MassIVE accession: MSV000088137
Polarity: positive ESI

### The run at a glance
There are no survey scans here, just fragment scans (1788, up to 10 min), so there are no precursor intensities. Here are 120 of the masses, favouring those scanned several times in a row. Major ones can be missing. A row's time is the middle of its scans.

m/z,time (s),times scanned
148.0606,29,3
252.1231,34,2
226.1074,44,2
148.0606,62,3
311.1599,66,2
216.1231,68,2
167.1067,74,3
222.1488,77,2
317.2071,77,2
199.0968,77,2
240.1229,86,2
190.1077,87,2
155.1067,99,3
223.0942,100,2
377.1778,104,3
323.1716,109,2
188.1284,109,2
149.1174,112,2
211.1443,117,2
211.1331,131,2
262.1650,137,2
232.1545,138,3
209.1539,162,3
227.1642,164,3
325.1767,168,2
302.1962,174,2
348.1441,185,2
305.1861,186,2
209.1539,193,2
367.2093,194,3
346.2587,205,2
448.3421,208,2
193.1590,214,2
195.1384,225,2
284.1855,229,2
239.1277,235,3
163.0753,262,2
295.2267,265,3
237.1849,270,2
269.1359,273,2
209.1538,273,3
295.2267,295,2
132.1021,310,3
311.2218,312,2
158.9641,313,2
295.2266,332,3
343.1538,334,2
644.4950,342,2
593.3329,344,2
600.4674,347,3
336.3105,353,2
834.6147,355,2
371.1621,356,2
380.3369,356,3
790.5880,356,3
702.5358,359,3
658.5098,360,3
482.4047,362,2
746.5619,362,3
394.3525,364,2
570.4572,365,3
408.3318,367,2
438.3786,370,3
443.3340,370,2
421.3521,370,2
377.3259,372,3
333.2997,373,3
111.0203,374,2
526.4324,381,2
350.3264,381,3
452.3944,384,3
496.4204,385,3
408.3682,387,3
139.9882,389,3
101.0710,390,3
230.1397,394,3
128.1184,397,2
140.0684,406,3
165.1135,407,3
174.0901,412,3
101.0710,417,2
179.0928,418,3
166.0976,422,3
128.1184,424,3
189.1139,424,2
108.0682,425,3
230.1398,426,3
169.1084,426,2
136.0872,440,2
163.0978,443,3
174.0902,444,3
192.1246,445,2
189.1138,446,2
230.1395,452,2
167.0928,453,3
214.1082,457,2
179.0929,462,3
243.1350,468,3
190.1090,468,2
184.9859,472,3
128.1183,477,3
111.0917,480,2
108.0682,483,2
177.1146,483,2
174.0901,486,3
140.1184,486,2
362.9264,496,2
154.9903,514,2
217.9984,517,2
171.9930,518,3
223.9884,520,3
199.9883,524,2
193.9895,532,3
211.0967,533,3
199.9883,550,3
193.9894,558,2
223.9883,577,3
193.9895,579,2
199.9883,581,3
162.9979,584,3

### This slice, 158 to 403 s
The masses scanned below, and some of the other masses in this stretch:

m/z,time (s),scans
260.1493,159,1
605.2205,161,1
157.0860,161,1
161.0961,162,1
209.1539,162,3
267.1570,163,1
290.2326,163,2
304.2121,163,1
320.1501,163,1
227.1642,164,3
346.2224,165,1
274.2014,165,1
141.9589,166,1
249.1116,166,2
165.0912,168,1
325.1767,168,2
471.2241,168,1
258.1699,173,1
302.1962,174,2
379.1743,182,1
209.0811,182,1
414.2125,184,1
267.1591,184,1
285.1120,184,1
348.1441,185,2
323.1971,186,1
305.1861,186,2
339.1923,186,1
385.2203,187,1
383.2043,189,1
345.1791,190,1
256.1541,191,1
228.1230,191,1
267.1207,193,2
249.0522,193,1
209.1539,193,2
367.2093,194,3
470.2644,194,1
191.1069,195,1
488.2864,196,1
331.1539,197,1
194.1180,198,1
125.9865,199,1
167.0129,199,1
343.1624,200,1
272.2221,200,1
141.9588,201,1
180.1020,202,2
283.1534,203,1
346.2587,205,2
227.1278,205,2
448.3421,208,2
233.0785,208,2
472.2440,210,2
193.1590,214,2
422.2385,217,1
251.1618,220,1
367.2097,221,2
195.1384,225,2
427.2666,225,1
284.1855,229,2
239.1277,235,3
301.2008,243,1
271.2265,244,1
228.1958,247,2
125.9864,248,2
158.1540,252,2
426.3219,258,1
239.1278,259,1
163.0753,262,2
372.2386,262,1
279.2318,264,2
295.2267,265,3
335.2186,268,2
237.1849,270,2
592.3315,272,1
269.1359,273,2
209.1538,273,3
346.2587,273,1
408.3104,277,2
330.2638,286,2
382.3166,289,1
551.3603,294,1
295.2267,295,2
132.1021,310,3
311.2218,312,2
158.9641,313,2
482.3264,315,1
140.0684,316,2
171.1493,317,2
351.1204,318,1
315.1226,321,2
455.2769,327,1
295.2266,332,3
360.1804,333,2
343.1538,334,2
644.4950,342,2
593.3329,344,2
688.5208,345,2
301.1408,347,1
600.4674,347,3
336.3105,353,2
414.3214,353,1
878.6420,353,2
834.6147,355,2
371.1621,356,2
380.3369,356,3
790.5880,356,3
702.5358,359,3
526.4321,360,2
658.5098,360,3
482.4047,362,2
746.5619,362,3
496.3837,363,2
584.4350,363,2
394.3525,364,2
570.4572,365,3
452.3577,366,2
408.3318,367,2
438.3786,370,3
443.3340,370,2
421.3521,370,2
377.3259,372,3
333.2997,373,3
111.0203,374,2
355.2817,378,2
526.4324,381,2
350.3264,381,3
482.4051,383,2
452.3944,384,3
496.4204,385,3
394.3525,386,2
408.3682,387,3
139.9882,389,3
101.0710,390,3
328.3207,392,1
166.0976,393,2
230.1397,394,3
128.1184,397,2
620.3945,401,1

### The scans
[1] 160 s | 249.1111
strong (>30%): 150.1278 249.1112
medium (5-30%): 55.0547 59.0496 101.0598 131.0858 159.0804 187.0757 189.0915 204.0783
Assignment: Tentative composition C14H17O4+. This scan alone may not settle the call.
Fragment ions:
  55.0547: C4H7+
  59.0496: C3H7O+
  101.0598: C5H9O2+
  131.0858: C10H11+
  159.0804: C11H11O+
  187.0757: C12H11O2+
  189.0915: C12H13O2+
  204.0783: C12H12O3+•
  249.1112: C14H17O4+ precursor

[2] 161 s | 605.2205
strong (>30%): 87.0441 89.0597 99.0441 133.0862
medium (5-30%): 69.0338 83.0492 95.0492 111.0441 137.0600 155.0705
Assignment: [M+Na]+ of C28H38O13; a weak lead is Lyoniresinol 9'-glucoside, COc1cc(C2c3c(cc(OC)c(O)c3OC)CC(CO)C2COC2OC(CO)C(O)C(O)C2O)cc(OC)c1O or something close to it. Class: Lignan glycosides. Another ion of the same compound would help confirm this.
Fragment ions:
  69.0338: C4H5O+
  83.0492: C5H7O+
  87.0441: C4H7O2+
  89.0597: C4H9O2+
  95.0492: C6H7O+
  99.0441: C5H7O2+
  111.0441: C6H7O2+
  133.0862: C6H13O3+
  137.0600: C8H9O2+
  155.0705: C8H11O3+

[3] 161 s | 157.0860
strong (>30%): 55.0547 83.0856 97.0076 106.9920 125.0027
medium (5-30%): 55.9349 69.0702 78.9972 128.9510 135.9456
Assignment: Likely formula C8H12O3 ([M+H]+, ion C8H13O3+). Much of the strong signal is not assigned to this ion.

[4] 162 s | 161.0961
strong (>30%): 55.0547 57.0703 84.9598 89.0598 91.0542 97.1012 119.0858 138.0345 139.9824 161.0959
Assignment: Tentative composition C11H13O+.

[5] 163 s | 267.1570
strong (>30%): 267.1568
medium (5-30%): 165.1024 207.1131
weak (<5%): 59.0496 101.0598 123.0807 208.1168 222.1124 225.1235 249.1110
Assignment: Tentative composition C13H24NaO4+. This scan alone may not settle the call.

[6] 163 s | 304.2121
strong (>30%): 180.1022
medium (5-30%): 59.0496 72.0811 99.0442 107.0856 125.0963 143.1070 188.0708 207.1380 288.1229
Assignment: Tentative composition C15H30NO5+. This scan alone may not settle the call.
Fragment ions:
  59.0496: C3H7O+
  99.0442: C5H7O2+
  107.0856: C8H11+
  125.0963: C8H13O+
  143.1070: C8H15O2+
  207.1380: C13H19O2+

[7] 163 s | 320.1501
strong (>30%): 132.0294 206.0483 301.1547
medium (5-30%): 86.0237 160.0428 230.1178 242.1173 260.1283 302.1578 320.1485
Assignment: Tentative composition C17H22NO5+. This scan alone may not settle the call.
Fragment ions:
  86.0237: C3H4NO2+
  132.0294: C4H6NO4+
  230.1178: C14H16NO2+
  242.1173: C15H16NO2+
  260.1283: C15H18NO3+
  320.1485: C17H22NO5+ precursor

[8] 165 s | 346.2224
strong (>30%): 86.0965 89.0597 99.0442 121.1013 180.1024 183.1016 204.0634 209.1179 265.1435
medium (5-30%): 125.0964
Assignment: Tentative composition C17H32NO6+.
Fragment ions:
  86.0965: C5H12N+
  89.0597: C4H9O2+
  99.0442: C5H7O2+
  121.1013: C9H13+
  125.0964: C8H13O+
  180.1024: C10H14NO2+
  183.1016: C10H15O3+
  265.1435: C15H21O4+

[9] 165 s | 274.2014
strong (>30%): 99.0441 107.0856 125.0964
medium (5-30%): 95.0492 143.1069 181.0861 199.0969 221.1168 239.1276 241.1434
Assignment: Likely formula C14H24O4 ([M+NH4]+, ion C14H28NO4+).
Fragment ions:
  95.0492: C6H7O+
  99.0441: C5H7O2+
  107.0856: C8H11+
  125.0964: C8H13O+
  143.1069: C8H15O2+

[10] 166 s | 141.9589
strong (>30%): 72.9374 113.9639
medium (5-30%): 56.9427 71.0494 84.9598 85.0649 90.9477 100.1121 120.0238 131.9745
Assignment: Reads as inorganic or metal-containing ion.

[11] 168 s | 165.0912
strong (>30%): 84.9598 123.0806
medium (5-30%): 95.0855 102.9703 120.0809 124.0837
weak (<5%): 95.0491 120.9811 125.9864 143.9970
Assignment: Composition C10H13O2+; not identified further. Much of the strong signal is not assigned to this ion.

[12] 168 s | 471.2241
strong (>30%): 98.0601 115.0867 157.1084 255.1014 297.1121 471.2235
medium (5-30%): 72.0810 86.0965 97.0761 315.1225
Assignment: Likely formula C24H30N4O6 ([M+H]+, ion C24H31N4O6+). This scan alone may not settle the call.
Fragment ions:
  72.0810: C4H10N+
  86.0965: C5H12N+
  97.0761: C5H9N2+
  98.0601: C5H8NO+
  115.0867: C5H11N2O+
  157.1084: C6H13N4O+
  255.1014: C16H15O3+
  297.1121: C18H17O4+
  315.1225: C18H19O5+
  471.2235: C24H31N4O6+ precursor

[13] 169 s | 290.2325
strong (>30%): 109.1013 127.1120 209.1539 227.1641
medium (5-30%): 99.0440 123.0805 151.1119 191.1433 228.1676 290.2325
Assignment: Likely formula C15H28O4 ([M+NH4]+, ion C15H32NO4+).
Fragment ions:
  99.0440: C5H7O2+
  109.1013: C8H13+
  123.0805: C8H11O+
  127.1120: C8H15O+
  151.1119: C10H15O+
  191.1433: C13H19O+
  209.1539: C13H21O2+
  227.1641: C13H23O3+
  290.2325: C15H32NO4+ precursor

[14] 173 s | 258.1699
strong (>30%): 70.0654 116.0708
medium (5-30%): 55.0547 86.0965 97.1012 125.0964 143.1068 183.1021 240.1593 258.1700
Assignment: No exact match. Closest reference: 3-hydroxynonanoyl proline, CCCCCCC(O)CC(=O)N1CCCC1C(=O)O ([M+H]+ 272.1856), shifted by -14.0157 (-CH2). Ion C13H24NO4+, neutral C13H23NO4. The link is tentative.
Fragment ions:
  55.0547: C4H7+
  70.0654: C4H8N+
  97.1012: C7H13+
  116.0708: C5H10NO2+
  125.0964: C8H13O+
  240.1593: C13H22NO3+
  258.1700: C13H24NO4+ precursor

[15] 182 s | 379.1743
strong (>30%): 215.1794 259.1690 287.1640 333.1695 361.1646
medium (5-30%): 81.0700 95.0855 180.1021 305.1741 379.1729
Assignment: Composition C20H27O7+; not identified further.
Fragment ions:
  81.0700: C6H9+
  95.0855: C7H11+
  215.1794: C16H23+
  259.1690: C17H23O2+
  287.1640: C18H23O3+
  305.1741: C18H25O4+
  333.1695: C19H25O5+
  361.1646: C20H25O6+
  379.1729: C20H27O7+ precursor

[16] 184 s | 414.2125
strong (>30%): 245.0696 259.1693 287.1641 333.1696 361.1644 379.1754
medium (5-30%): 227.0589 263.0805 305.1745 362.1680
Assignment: Likely formula C20H28O8 ([M+NH4]+, ion C20H32NO8+).
Fragment ions:
  259.1693: C17H23O2+
  287.1641: C18H23O3+
  305.1745: C18H25O4+
  333.1696: C19H25O5+
  361.1644: C20H25O6+
  379.1754: C20H27O7+

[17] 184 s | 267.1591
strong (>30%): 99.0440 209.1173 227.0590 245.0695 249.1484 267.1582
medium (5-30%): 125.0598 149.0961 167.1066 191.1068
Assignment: Likely formula C15H22O4 ([M+H]+, ion C15H23O4+).
Fragment ions:
  99.0440: C5H7O2+
  125.0598: C7H9O2+
  149.0961: C10H13O+
  167.1066: C10H15O2+
  191.1068: C12H15O2+
  209.1173: C12H17O3+
  249.1484: C15H21O3+
  267.1582: C15H23O4+ precursor

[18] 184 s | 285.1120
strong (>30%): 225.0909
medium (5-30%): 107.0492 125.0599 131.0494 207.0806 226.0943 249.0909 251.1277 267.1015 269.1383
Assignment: Likely formula C17H16O4 ([M+H]+, ion C17H17O4+).
Fragment ions:
  107.0492: C7H7O+
  125.0599: C7H9O2+
  131.0494: C9H7O+
  207.0806: C15H11O+
  225.0909: C15H13O2+
  249.0909: C17H13O2+
  267.1015: C17H15O3+

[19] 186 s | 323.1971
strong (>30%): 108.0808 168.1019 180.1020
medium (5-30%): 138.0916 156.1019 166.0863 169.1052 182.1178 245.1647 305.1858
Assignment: Tentative composition C17H27N2O4+.
Fragment ions:
  108.0808: C7H10N+
  138.0916: C8H12NO+
  156.1019: C8H14NO2+
  166.0863: C9H12NO2+
  168.1019: C9H14NO2+
  180.1020: C10H14NO2+
  182.1178: C10H16NO2+
  245.1647: C15H21N2O+
  305.1858: C17H25N2O3+

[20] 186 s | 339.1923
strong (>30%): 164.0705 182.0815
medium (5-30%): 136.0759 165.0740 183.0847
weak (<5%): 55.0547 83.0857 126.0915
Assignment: By mass alone: 136.0759 C8H10NO+. Tentative formulas, best first: C17H27N2O5+, score 0.09.

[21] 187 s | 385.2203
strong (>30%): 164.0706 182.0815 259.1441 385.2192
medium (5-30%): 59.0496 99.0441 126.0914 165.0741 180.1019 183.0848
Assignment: Tentative composition C18H34NaO7+. Another ion of the same compound would help confirm this. Much of the strong signal is not assigned to this ion.

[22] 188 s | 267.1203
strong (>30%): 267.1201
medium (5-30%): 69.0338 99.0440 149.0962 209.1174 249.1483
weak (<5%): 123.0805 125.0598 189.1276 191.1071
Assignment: Likely formula C12H20O5 ([M+Na]+, ion C12H20NaO5+).
Fragment ions:
  69.0338: C4H5O+
  99.0440: C5H7O2+
  123.0805: C8H11O+
  125.0598: C7H9O2+
  149.0962: C10H13O+
  191.1071: C12H15O2+
  209.1174: C12H17O3+
  267.1201: C12H20NaO5+ precursor

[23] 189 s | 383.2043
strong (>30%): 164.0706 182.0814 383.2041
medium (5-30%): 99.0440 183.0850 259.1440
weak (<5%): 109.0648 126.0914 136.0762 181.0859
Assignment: Tentative composition C18H32NaO7+. The call may need more than this one scan. Much of the strong signal is not assigned to this ion.

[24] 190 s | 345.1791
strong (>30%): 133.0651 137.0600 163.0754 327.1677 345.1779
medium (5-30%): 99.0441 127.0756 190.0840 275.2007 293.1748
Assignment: By mass alone: 137.0600 C8H9O2+, 127.0756 C7H11O2+, 99.0441 C5H7O2+.

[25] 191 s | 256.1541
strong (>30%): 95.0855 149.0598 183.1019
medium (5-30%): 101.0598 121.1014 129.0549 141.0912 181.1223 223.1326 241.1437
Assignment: Likely formula C13H18O4 ([M+NH4]+, ion C13H22NO4+). Class: Benzene and substituted derivatives.
Chance of each structure for C13H18O4 [M+NH4]+:
  2-(2-ethoxyethoxy)ethyl benzoate, CCOCCOCCOC(=O)c1ccccc1 (22%)
  not listed (78%)
Fragment ions:
  95.0855: C7H11+
  101.0598: C5H9O2+
  121.1014: C9H13+
  129.0549: C6H9O3+
  141.0912: C8H13O2+
  181.1223: C11H17O2+
  183.1019: C10H15O3+

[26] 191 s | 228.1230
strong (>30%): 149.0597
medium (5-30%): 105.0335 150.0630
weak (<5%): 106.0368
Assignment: Likely 2-(2-Hydroxyethoxy)ethyl benzoate, O=C(OCCOCCO)c1ccccc1 (C11H14O4, [M+NH4]+). Class: Benzene and substituted derivatives.
Chance of each structure for C11H14O4 [M+NH4]+:
  2-(2-Hydroxyethoxy)ethyl benzoate, O=C(OCCOCCO)c1ccccc1 (82%)
  not listed (18%)
Fragment ions:
  105.0335: C7H5O+ benzoyl
  149.0597: C9H9O2+ (piece *CCOC(=O)c1ccccc1)

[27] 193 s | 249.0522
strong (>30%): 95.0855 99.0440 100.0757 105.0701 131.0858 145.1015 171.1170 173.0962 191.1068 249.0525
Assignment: Comes out with scan 26, and the two masses fit one molecule, C11H14O4, as [M+NH4]+ there and [M+K]+ here. That would make the ion C11H14KO4+.
Fragment ions:
  95.0855: C7H11+
  99.0440: C5H7O2+
  105.0701: C8H9+
  131.0858: C10H11+
  249.0525: C11H14KO4+ precursor

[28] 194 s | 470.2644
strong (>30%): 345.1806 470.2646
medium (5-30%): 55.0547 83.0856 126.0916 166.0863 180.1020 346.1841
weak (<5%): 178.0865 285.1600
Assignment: Tentative composition C26H36N3O5+. Possibly formed in the source.
Fragment ions:
  55.0547: C4H7+
  83.0856: C6H11+
  126.0916: C7H12NO+
  166.0863: C9H12NO2+
  178.0865: C10H12NO2+
  180.1020: C10H14NO2+
  285.1600: C17H21N2O2+
  345.1806: C19H25N2O4+
  470.2646: C26H36N3O5+ precursor

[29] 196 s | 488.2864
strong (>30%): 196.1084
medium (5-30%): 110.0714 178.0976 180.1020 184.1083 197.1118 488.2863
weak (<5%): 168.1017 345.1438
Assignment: By mass alone: 110.0714 C5H8N3+. Tentative formulas, best first: C25H38N5O5+, score 0.24.

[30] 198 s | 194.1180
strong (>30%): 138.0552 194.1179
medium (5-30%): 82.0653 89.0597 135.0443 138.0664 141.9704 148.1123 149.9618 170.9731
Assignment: Likely formula C11H15NO2 ([M+H]+, ion C11H16NO2+).
Fragment ions:
  82.0653: C5H8N+
  135.0443: C8H7O2+
  138.0552: C7H8NO2+
  148.1123: C10H14N+
  194.1179: C11H16NO2+ precursor

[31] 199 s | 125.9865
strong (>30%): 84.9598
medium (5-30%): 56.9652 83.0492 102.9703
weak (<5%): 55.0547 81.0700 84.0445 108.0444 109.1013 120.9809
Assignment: Reads as calcium adduct ion (CaC3H4NO2+).

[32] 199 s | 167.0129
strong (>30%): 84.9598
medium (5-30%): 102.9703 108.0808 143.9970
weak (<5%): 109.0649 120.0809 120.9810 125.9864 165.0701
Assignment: Reads as inorganic or metal-containing ion.

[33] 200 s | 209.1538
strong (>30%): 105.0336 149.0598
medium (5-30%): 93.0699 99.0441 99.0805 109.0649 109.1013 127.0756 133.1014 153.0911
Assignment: Likely formula C13H20O2 ([M+H]+, ion C13H21O2+).
Fragment ions:
  93.0699: C7H9+
  99.0441: C5H7O2+
  99.0805: C6H11O+
  105.0336: C7H5O+
  109.0649: C7H9O+
  109.1013: C8H13+
  127.0756: C7H11O2+
  133.1014: C10H13+
  153.0911: C9H13O2+

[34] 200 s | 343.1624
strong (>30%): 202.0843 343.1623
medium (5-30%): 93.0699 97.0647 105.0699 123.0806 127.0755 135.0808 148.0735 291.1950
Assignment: Tentative composition C17H24N2NaO4+.
Chance of each structure for C17H24N2O4 [M+Na]+:
  COC(=O)C(Cc1ccccc1)NC(=O)C(CC(C)C)NC=O (18%)
  not listed (82%)
Fragment ions:
  93.0699: C7H9+
  97.0647: C6H9O+
  105.0699: C8H9+
  123.0806: C8H11O+
  127.0755: C7H11O2+
  135.0808: C9H11O+
  148.0735: C7H11NNaO+
  202.0843: C10H13NNaO2+
  343.1623: C17H24N2NaO4+ precursor

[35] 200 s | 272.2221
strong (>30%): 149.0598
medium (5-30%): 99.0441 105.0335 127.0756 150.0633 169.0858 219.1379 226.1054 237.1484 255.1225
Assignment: Tentative composition C15H30NO3+.

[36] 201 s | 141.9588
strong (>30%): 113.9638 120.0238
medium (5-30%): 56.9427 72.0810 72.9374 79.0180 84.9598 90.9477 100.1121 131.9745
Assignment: Reads as iron adduct ion (FeC3H4NO2+).

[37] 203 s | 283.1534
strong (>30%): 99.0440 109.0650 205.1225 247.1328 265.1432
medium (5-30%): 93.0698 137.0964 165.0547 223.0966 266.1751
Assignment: Composition C15H23O5+; not identified further.
Fragment ions:
  93.0698: C7H9+
  99.0440: C5H7O2+
  109.0650: C7H9O+
  137.0964: C9H13O+
  165.0547: C9H9O3+
  205.1225: C13H17O2+
  223.0966: C12H15O4+
  247.1328: C15H19O3+
  265.1432: C15H21O4+

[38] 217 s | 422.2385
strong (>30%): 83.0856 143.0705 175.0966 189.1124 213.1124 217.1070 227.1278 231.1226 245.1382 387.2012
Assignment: Composition C19H36NO9+; not identified further. Class: Glycerolipids.
Fragment ions:
  83.0856: C6H11+
  143.0705: C7H11O3+
  175.0966: C8H15O4+
  189.1124: C9H17O4+
  213.1124: C11H17O4+
  217.1070: C10H17O5+
  227.1278: C12H19O4+
  231.1226: C11H19O5+
  245.1382: C12H21O5+
  387.2012: C19H31O8+

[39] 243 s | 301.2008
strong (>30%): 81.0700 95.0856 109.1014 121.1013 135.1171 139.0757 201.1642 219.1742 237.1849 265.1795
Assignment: Likely formula C16H28O5 ([M+H]+, ion C16H29O5+).
Chance of each structure for C16H28O5 [M+H]+:
  O=C(O)CCCCCCCC(=O)CCCCCCC(=O)O (in silico) (11%)
  not listed (89%)
Fragment ions:
  81.0700: C6H9+
  95.0856: C7H11+
  109.1014: C8H13+
  121.1013: C9H13+
  135.1171: C10H15+
  139.0757: C8H11O2+
  201.1642: C15H21+
  219.1742: C15H23O+
  237.1849: C15H25O2+
  265.1795: C16H25O3+

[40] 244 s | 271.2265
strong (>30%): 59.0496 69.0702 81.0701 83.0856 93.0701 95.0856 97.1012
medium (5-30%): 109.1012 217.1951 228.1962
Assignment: Likely formula C16H30O3 ([M+H]+, ion C16H31O3+).
Fragment ions:
  59.0496: C3H7O+
  69.0702: C5H9+
  81.0701: C6H9+
  83.0856: C6H11+
  93.0701: C7H9+
  95.0856: C7H11+
  97.1012: C7H13+
  109.1012: C8H13+
  217.1951: C16H25+

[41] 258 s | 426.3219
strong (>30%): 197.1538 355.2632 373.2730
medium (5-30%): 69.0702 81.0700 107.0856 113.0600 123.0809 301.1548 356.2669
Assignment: Likely formula C24H40O5 ([M+NH4]+, ion C24H44NO5+).
Fragment ions:
  69.0702: C5H9+
  81.0700: C6H9+
  107.0856: C8H11+
  113.0600: C6H9O2+
  123.0809: C8H11O+
  197.1538: C12H21O2+
  355.2632: C24H35O2+
  373.2730: C24H37O3+

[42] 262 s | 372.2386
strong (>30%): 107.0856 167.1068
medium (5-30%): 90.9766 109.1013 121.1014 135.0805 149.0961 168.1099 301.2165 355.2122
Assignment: Likely formula C19H30O6 ([M+NH4]+, ion C19H34NO6+).
Fragment ions:
  107.0856: C8H11+
  109.1013: C8H13+
  121.1014: C9H13+
  135.0805: C9H11O+
  149.0961: C10H13O+
  167.1068: C10H15O2+
  355.2122: C19H31O6+

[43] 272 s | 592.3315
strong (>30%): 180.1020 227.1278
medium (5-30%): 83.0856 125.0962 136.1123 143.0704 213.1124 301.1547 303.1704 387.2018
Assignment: Composition C28H50NO12+; not identified further.
Fragment ions:
  83.0856: C6H11+
  125.0962: C8H13O+
  143.0704: C7H11O3+
  180.1020: C10H14NO2+
  213.1124: C11H17O4+
  227.1278: C12H19O4+
  387.2018: C19H31O8+

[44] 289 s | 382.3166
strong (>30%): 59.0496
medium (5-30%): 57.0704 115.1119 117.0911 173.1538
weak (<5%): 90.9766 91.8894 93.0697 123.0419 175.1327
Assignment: Likely formula C19H40O6 ([M+NH4]+, ion C19H44NO6+). Class: Organooxygen compounds.
Chance of each structure for C19H40O6 [M+NH4]+:
  5,8,11,14-tetramethyl-4,7,10,13,16-pentaoxaicosan-2-ol, CCCCOCC(C)OCC(C)OCC(C)OCC(C)OCC(C)O (21%)
  CCCCOC(C)COC(C)COC(C)COC(C)COC(C)CO (10%)
  CC(C)COC(C)COC(C)COC(C)COC(C)COC(C)CO (6%)
  not listed (63%)
Fragment ions:
  57.0704: C4H9+
  59.0496: C3H7O+
  115.1119: C7H15O+
  117.0911: C6H13O2+
  173.1538: C10H21O2+

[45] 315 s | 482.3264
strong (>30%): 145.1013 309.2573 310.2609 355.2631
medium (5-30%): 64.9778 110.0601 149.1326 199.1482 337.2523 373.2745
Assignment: Likely formula C30H43NO4 ([M+H]+, ion C30H44NO4+). Class: Steroids and steroid derivatives.
Chance of each structure for C30H43NO4 [M+H]+:
  CC(CCC(=O)Nc1ccccc1O)C1CCC2C3CCC4CC(O)CCC4(C)C3CC(=O)C12C (in silico) (7%)
  CC(CCC(=O)Nc1ccc(O)cc1)C1CCC2C3CCC4CC(O)CCC4(C)C3CC(=O)C12C (in silico) (6%)
  not listed (87%)
Fragment ions:
  110.0601: C6H8NO+
  145.1013: C11H13+
  149.1326: C11H17+
  199.1482: C15H19+
  309.2573: C23H33+
  337.2523: C24H33O+
  355.2631: C24H35O2+
  373.2745: C24H37O3+

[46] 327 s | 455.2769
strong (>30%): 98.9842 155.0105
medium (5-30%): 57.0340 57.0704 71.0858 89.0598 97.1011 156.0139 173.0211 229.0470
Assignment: Composition C21H44O8P+; not identified further. Class: Glycerophospholipids.
Fragment ions:
  57.0340: C3H5O+
  57.0704: C4H9+
  71.0858: C5H11+
  89.0598: C4H9O2+
  97.1011: C7H13+
  98.9842: H4O4P+
  155.0105: C3H8O5P+
  173.0211: C3H10O6P+
  229.0470: C6H14O7P+

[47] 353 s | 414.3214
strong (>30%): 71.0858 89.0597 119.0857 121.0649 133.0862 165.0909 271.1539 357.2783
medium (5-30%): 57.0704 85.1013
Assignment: Likely formula C23H40O5 ([M+NH4]+, ion C23H44NO5+).
Fragment ions:
  57.0704: C4H9+
  71.0858: C5H11+
  85.1013: C6H13+
  119.0857: C9H11+
  121.0649: C8H9O+
  165.0909: C10H13O2+
  271.1539: C14H23O5+

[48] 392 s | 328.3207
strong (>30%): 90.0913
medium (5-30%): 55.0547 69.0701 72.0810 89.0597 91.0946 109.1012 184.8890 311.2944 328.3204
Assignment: Likely formula C20H41NO2 ([M+H]+, ion C20H42NO2+).
Fragment ions:
  55.0547: C4H7+
  69.0701: C5H9+
  72.0810: C4H10N+
  90.0913: C4H12NO+
  109.1012: C8H13+
  311.2944: C20H39O2+
  328.3204: C20H42NO2+ precursor

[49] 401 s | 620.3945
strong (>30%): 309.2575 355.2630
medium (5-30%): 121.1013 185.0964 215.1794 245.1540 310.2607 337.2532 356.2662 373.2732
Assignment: Likely formula C38H50O6 ([M+NH4]+, ion C38H54NO6+). Class: Steroids and steroid derivatives.
Chance of each structure for C38H50O6 [M+NH4]+:
  COc1ccc2cc(C(C)C(=O)OC3CCC4(C)C(CCC5C4CC(=O)C4(C)C(C(C)CCC(=O)O)CCC54)C3)ccc2c1 (in silico) (21%)
  not listed (79%)
Fragment ions:
  121.1013: C9H13+
  185.0964: C13H13O+
  215.1794: C16H23+
  245.1540: C16H21O2+
  309.2575: C23H33+
  337.2532: C24H33O+
  355.2630: C24H35O2+
  373.2732: C24H37O3+

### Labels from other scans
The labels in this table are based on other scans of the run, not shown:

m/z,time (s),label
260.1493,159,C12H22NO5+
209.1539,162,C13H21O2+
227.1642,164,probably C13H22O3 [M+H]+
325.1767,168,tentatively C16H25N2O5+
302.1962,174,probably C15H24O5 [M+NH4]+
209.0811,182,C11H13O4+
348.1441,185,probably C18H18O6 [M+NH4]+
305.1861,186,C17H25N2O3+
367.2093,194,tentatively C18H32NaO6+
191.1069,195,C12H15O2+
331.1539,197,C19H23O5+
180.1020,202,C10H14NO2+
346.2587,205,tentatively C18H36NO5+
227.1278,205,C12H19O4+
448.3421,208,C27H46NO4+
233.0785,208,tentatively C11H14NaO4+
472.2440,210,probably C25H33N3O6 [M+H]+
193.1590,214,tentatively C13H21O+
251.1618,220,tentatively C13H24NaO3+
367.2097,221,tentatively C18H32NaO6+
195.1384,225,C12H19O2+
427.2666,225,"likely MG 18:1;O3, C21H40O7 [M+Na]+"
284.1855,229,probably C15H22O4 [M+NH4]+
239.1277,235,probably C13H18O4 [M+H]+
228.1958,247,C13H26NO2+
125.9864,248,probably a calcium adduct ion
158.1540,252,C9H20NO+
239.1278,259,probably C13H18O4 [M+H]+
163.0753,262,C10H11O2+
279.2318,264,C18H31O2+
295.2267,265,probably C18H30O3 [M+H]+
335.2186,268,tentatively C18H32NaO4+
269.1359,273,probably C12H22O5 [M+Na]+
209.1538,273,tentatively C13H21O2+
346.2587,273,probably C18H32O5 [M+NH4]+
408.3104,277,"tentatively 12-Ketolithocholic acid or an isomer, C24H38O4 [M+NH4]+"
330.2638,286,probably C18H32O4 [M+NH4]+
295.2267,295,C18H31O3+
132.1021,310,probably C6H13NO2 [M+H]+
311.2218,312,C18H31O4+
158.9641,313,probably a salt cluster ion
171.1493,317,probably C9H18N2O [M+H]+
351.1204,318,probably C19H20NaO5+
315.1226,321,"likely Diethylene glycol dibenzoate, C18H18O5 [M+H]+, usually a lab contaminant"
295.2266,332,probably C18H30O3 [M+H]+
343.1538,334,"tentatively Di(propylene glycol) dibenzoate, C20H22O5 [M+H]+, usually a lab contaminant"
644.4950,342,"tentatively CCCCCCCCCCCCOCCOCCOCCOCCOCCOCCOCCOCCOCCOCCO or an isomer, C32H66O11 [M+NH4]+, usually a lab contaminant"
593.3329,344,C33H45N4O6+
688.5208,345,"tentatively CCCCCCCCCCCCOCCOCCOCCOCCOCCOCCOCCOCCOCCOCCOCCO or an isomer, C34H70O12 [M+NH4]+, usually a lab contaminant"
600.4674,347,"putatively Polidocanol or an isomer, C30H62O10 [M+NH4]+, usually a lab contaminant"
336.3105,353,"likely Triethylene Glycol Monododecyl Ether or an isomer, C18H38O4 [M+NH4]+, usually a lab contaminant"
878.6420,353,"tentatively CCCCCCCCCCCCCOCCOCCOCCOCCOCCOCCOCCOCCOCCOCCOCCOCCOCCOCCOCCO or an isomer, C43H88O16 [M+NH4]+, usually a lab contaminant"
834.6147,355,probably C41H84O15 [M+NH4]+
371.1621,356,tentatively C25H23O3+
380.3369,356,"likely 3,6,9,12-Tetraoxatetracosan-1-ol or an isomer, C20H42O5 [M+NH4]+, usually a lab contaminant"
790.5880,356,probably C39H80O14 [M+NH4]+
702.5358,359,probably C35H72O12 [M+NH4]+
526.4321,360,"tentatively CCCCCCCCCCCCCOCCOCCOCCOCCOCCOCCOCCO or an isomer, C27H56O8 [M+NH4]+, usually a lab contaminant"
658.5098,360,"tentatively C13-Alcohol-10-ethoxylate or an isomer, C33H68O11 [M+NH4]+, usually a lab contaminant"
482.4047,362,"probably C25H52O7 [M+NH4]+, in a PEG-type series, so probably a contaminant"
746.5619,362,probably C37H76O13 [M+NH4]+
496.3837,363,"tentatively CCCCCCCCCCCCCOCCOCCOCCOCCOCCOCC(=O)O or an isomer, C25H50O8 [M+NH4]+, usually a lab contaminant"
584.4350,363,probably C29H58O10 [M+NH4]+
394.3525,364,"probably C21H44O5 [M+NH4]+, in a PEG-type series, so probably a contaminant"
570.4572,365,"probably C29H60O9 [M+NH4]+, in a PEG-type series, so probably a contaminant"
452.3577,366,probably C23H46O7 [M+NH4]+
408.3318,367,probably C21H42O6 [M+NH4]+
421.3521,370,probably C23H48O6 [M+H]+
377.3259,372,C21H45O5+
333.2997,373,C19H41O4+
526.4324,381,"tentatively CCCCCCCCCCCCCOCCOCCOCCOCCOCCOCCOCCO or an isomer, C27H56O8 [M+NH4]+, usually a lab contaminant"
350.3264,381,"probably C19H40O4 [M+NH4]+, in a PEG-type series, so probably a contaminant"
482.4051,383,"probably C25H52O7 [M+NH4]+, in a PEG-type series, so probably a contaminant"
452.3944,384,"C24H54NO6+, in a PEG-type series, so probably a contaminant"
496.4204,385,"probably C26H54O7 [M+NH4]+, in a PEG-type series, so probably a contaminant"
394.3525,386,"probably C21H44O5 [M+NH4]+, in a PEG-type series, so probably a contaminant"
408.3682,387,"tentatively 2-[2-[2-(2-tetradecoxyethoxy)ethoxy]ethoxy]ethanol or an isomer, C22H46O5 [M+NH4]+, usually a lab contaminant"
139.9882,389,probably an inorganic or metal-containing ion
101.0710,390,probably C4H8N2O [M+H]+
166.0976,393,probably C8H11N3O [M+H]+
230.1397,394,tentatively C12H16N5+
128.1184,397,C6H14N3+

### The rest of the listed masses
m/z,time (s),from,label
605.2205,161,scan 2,"tentatively Lyoniresinol 9'-glucoside or an isomer, C28H38O13 [M+Na]+"
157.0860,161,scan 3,probably C8H12O3 [M+H]+ (the spectrum may be mixed)
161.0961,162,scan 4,tentatively C11H13O+
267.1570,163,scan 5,tentatively C13H24NaO4+
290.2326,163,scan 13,probably C15H28O4 [M+NH4]+
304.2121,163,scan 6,tentatively C15H30NO5+
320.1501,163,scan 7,tentatively C17H22NO5+
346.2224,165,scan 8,tentatively C17H32NO6+
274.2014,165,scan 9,probably C14H24O4 [M+NH4]+
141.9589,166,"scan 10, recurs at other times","probably an inorganic or metal-containing ion (perhaps background, or a peak's tail)"
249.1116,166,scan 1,tentatively C14H17O4+
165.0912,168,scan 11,probably C10H13O2+ (the spectrum may be mixed)
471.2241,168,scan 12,probably C24H30N4O6 [M+H]+
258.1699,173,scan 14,probably C13H23NO4 [M+H]+
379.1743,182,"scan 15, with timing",probably [M+H-H2O]+ of the molecule that gives 414.2125 (C20H28O8)
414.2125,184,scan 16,probably C20H28O8 [M+NH4]+
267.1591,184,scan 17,probably C15H22O4 [M+H]+
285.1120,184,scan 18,probably C17H16O4 [M+H]+
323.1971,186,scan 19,tentatively C17H27N2O4+
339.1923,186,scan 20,unassigned
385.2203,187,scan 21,tentatively C18H34NaO7+ (the spectrum may be mixed)
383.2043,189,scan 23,tentatively C18H32NaO7+ (the spectrum may be mixed)
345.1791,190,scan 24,unassigned
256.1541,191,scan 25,probably C13H18O4 [M+NH4]+
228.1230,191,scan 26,"likely 2-(2-Hydroxyethoxy)ethyl benzoate, C11H14O4 [M+NH4]+, usually a lab contaminant"
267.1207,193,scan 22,probably C12H20O5 [M+Na]+
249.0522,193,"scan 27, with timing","probably [M+K]+ of the molecule that gives 228.1230 (likely 2-(2-Hydroxyethoxy)ethyl benzoate), usually a lab contaminant"
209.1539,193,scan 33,probably C13H20O2 [M+H]+
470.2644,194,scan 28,tentatively C26H36N3O5+
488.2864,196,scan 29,unassigned
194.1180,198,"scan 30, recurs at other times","probably C11H15NO2 [M+H]+ (perhaps background, or a peak's tail)"
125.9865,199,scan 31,probably a calcium adduct ion
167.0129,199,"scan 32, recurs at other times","probably an inorganic or metal-containing ion (perhaps background, or a peak's tail)"
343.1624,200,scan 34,tentatively C17H24N2NaO4+
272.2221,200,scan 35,tentatively C15H30NO3+
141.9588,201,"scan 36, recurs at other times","probably an iron adduct ion (perhaps background, or a peak's tail)"
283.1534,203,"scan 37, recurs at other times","C15H23O5+ (perhaps background, or a peak's tail)"
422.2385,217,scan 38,C19H36NO9+
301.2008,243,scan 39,probably C16H28O5 [M+H]+
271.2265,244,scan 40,probably C16H30O3 [M+H]+
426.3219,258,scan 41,probably C24H40O5 [M+NH4]+
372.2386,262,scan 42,probably C19H30O6 [M+NH4]+
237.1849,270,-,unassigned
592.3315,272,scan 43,C28H50NO12+
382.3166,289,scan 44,probably C19H40O6 [M+NH4]+
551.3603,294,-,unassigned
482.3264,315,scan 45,probably C30H43NO4 [M+H]+
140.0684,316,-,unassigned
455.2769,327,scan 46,C21H44O8P+
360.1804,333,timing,"probably [M+NH4]+ of the molecule that gives 343.1538 (tentatively Di(propylene glycol) dibenzoate), usually a lab contaminant"
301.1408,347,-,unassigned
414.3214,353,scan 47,probably C23H40O5 [M+NH4]+
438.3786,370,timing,probably [M+NH4]+ of the molecule that gives 421.3521 (C23H48O6)
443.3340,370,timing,probably [M+Na]+ of the molecule that gives 421.3521 (C23H48O6)
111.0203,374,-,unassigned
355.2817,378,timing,"probably [M+Na]+ of the molecule that gives 350.3264 (C19H40O4), in a PEG-type series, so probably a contaminant"
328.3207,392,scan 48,probably C20H41NO2 [M+H]+
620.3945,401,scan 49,probably C38H50O6 [M+NH4]+

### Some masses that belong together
- At 184 s, 2 masses probably come from one molecule, C20H28O8: 414.2125 [M+NH4]+ and 379.1743 [M+H-H2O]+.
- At 191 s, 2 masses probably come from one molecule, likely 2-(2-Hydroxyethoxy)ethyl benzoate (C11H14O4), usually a lab contaminant: 228.1230 [M+NH4]+ and 249.0522 [M+K]+.
- At 334 s, 2 masses probably come from one molecule, tentatively Di(propylene glycol) dibenzoate (C20H22O5), usually a lab contaminant: 343.1538 [M+H]+ and 360.1804 [M+NH4]+.
- At 370 s, 3 masses probably come from one molecule, C23H48O6: 421.3521 [M+H]+, 443.3340 [M+Na]+ and 438.3786 [M+NH4]+.
- At 381 s, 2 masses probably come from one molecule, C19H40O4, in a PEG-type series, so probably a contaminant: 350.3264 [M+NH4]+ and 355.2817 [M+Na]+.